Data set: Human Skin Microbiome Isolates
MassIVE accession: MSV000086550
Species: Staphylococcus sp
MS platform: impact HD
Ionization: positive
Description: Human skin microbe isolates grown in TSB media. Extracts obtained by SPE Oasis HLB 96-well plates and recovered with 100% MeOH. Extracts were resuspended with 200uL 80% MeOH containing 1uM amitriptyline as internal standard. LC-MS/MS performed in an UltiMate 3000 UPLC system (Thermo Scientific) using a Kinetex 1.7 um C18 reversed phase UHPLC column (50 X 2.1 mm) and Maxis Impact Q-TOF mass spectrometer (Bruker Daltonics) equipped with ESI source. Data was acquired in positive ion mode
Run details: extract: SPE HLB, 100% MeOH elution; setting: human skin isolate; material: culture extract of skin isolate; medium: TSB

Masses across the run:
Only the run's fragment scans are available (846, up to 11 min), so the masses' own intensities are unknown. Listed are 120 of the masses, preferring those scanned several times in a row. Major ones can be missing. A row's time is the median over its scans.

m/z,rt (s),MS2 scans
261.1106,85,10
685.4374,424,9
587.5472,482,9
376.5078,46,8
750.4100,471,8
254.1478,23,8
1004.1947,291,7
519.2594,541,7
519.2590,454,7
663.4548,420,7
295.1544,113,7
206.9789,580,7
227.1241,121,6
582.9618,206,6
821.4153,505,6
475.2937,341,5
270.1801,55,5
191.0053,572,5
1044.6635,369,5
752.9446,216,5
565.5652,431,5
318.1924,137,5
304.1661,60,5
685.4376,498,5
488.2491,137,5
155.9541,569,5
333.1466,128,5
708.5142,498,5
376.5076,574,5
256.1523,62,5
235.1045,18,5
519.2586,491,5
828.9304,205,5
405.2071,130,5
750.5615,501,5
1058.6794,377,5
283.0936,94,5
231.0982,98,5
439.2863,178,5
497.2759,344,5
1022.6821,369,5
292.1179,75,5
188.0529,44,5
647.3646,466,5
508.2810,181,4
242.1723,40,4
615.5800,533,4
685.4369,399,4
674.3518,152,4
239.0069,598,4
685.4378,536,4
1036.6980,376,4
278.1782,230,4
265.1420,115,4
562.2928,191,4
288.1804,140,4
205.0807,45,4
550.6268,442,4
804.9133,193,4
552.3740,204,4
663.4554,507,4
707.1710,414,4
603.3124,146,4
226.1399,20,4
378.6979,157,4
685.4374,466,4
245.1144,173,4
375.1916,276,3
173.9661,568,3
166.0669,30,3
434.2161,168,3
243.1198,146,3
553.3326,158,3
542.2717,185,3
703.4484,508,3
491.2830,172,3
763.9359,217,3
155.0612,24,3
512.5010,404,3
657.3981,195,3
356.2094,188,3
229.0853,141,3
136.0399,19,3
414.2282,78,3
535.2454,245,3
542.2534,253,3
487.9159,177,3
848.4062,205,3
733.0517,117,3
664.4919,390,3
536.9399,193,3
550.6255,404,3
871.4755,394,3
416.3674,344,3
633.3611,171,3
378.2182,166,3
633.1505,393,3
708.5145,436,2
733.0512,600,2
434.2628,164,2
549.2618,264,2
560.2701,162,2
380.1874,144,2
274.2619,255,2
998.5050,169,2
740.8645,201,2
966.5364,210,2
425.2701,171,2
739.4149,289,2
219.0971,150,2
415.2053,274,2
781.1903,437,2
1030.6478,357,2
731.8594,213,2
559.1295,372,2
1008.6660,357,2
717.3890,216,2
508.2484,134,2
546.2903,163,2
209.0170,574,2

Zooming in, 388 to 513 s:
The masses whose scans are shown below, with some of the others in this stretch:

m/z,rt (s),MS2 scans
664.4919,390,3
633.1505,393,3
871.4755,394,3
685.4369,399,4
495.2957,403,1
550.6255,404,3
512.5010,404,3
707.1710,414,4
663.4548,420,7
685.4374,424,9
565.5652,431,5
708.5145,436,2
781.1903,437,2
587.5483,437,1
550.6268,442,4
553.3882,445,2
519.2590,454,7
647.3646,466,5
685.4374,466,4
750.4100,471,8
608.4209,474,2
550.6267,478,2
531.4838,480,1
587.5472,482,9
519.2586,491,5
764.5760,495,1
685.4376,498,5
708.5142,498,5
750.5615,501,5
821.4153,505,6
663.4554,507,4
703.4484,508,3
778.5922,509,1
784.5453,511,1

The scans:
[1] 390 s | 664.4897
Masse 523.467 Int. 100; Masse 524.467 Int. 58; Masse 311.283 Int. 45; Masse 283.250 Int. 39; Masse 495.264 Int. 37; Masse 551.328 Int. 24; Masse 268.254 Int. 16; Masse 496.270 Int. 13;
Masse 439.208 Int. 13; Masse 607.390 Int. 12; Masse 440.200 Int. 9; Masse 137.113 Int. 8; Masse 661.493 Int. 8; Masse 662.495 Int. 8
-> Tentative composition C35H71NO8P+.

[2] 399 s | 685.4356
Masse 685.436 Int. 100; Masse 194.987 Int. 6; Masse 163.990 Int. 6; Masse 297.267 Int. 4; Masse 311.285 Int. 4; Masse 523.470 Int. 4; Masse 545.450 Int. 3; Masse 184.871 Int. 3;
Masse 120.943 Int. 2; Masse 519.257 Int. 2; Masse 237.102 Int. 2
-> Tentative composition C42H63NaO4P+. This scan alone may not settle the call.

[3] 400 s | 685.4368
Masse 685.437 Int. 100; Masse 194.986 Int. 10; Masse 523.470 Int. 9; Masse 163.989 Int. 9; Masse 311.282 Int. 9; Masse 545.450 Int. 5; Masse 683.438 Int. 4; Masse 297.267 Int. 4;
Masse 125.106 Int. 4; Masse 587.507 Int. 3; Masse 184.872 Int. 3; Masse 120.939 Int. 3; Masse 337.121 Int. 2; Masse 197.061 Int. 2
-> Tentative composition C42H63NaO4P+. This scan alone may not settle the call.

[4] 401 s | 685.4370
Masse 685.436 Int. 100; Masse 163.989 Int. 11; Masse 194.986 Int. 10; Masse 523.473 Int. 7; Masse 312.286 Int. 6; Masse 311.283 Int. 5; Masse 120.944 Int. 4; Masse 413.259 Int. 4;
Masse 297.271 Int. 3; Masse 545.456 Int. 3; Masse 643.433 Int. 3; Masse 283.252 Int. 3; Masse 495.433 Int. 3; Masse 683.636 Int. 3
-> Tentative composition C42H63NaO4P+. This scan alone may not settle the call.

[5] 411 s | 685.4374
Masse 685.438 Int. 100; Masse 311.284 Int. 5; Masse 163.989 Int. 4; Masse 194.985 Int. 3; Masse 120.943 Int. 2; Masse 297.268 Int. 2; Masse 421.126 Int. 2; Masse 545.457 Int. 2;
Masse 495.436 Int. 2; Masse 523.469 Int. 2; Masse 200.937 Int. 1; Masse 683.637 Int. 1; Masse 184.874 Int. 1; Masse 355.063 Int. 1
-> Composition C42H63NaO4P+; not identified further. This ion alone may not settle the call.

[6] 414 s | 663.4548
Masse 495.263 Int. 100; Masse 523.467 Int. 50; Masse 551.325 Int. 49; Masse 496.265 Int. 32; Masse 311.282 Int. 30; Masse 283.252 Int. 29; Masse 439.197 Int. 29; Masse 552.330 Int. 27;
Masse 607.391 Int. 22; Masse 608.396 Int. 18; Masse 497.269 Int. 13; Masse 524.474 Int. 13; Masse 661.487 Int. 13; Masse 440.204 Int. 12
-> Tentatively Tris(2,4-di-tert-butylphenyl)phosphate, CC(C)(C)c1ccc(OP(=O)(Oc2ccc(C(C)(C)C)cc2C(C)(C)C)Oc2ccc(C(C)(C)C)cc2C(C)(C)C)c(C(C)(C)C)c1 (C42H63O4P, [M+H]+). Much of the strong signal is not assigned to this ion.

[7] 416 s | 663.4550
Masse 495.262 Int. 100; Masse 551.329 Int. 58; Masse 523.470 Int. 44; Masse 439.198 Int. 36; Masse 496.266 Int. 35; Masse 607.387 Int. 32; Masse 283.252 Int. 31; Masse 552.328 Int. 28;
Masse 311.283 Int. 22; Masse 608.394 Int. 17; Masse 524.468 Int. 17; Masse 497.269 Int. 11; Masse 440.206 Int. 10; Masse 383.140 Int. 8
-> Composition C42H64O4P+; not identified further. This scan alone may not settle the call.

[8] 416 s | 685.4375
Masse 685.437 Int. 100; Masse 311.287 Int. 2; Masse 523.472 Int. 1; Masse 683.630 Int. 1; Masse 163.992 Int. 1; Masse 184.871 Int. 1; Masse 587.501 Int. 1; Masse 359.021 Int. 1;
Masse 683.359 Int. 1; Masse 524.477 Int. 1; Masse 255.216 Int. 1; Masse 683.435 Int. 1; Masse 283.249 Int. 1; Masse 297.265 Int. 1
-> Comes out with scan 6, and together they fit one molecule, C42H63O4P, as [M+H]+ there and [M+Na]+ here. So this ion is probably C42H63NaO4P+.

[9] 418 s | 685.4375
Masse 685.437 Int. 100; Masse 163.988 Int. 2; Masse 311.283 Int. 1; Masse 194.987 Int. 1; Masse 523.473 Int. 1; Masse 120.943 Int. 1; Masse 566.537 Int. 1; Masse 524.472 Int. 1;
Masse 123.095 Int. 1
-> Appears at about the same time as scan 6, and together they fit one molecule, C42H63O4P, as [M+H]+ there and [M+Na]+ here. So this ion is probably C42H63NaO4P+.

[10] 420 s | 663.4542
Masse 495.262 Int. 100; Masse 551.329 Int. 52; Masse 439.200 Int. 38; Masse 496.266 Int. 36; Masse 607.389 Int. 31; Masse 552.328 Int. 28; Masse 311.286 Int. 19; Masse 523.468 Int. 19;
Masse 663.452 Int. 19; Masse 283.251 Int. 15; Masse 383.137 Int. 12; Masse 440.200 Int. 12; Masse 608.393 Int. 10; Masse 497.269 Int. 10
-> Composition C42H64O4P+; not identified further. This scan alone may not settle the call.

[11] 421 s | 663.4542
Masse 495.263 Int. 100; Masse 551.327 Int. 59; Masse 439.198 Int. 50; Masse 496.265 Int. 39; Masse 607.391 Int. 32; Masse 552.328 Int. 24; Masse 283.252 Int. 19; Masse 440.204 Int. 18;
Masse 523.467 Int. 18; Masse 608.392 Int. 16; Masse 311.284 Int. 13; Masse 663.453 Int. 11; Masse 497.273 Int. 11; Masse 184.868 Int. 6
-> Composition C42H64O4P+; not identified further. This scan alone may not settle the call.

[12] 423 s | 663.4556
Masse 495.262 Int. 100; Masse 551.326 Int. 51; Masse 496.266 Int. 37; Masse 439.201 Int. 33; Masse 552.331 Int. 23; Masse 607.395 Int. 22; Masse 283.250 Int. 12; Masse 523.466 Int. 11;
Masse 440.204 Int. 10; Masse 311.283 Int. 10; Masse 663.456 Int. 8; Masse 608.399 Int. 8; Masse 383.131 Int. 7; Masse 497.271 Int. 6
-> Composition C42H64O4P+; not identified further. This scan alone may not settle the call.

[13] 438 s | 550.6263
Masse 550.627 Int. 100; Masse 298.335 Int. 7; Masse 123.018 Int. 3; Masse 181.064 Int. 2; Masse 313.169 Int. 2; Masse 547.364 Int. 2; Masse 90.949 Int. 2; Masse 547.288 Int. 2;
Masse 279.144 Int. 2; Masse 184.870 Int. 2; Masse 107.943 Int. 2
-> Reads as inorganic or metal-containing ion. This scan alone may not settle the call. (p = 0.78)

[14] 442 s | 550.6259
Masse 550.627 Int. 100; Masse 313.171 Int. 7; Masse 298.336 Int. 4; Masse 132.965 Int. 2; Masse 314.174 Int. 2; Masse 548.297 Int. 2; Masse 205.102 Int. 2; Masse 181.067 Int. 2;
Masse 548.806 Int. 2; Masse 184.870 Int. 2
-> Reads as inorganic or metal-containing ion. This scan alone may not settle the call. (p = 0.55)

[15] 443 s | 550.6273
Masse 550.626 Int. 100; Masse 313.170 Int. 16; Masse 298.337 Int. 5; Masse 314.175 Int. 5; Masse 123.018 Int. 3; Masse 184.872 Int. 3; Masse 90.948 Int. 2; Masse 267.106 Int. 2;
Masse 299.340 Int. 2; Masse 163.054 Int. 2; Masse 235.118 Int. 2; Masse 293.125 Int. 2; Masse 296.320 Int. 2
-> Reads as inorganic or metal-containing ion. This scan alone may not settle the call. (p = 0.78)

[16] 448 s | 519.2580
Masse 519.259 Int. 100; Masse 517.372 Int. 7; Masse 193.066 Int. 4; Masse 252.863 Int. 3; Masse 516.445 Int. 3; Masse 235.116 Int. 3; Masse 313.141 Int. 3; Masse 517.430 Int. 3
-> Tentative composition C27H34F3N4O3+. This scan alone may not settle the call.

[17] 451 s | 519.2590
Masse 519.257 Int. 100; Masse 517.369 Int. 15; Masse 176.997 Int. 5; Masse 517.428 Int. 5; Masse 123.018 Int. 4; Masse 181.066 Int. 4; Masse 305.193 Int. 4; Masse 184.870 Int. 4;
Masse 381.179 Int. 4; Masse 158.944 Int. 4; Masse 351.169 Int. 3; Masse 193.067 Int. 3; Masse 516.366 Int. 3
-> Tentative composition C27H34F3N4O3+. This scan alone may not settle the call.

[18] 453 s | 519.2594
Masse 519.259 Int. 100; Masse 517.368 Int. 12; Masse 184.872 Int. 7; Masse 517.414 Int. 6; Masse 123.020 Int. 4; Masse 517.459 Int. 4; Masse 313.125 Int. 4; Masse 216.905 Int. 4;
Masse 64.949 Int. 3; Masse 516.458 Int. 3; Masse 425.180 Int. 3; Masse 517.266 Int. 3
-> Tentative composition C27H34F3N4O3+.

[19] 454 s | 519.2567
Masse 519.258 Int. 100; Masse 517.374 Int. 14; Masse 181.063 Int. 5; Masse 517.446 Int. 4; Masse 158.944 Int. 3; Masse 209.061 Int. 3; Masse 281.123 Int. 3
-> Tentative composition C27H34F3N4O3+. This scan alone may not settle the call.

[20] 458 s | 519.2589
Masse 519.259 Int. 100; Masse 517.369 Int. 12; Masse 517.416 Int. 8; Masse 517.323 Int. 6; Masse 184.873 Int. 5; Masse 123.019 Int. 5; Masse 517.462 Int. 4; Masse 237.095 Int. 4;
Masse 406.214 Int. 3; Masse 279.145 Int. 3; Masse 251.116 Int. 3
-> Tentative composition C27H34F3N4O3+. This scan alone may not settle the call.

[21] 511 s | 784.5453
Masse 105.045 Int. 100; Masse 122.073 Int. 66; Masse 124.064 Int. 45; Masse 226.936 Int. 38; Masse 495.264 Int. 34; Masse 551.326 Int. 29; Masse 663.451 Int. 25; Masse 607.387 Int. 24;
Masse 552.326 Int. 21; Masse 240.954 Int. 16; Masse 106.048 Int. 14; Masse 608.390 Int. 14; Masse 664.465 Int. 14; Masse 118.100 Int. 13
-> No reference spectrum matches. No confident formula. Low-mass fragments fit 105.045 C6H5N2+.

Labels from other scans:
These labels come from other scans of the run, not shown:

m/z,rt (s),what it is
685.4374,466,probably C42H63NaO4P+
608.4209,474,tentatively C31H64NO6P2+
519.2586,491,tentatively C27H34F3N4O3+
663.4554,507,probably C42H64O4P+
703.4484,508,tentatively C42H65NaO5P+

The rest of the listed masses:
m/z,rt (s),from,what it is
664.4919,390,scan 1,tentatively C35H71NO8P+
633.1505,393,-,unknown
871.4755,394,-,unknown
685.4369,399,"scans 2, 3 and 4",tentatively C42H63NaO4P+
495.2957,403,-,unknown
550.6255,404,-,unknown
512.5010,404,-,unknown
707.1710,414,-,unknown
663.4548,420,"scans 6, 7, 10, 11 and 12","tentatively Tris(2,4-di-tert-butylphenyl)phosphate, C42H63O4P [M+H]+ (the spectrum may be mixed), usually a lab contaminant"
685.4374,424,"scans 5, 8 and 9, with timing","probably [M+Na]+ of the molecule that gives 663.4548 (tentatively Tris(2,4-di-tert-butylphenyl)phosphate), usually a lab contaminant"
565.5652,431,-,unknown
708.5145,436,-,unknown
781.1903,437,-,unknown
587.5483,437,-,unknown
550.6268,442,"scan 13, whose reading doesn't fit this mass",unknown
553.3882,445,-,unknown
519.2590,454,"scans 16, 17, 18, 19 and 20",tentatively C27H34F3N4O3+
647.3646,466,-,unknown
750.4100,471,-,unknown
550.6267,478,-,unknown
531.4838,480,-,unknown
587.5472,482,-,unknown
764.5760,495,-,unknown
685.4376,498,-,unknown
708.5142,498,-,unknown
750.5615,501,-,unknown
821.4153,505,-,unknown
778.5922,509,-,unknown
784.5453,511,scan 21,unknown

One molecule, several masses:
- At 420 s, 2 masses probably come from one molecule, tentatively Tris(2,4-di-tert-butylphenyl)phosphate (C42H63O4P), usually a lab contaminant: 663.4548 [M+H]+ and 685.4374 [M+Na]+.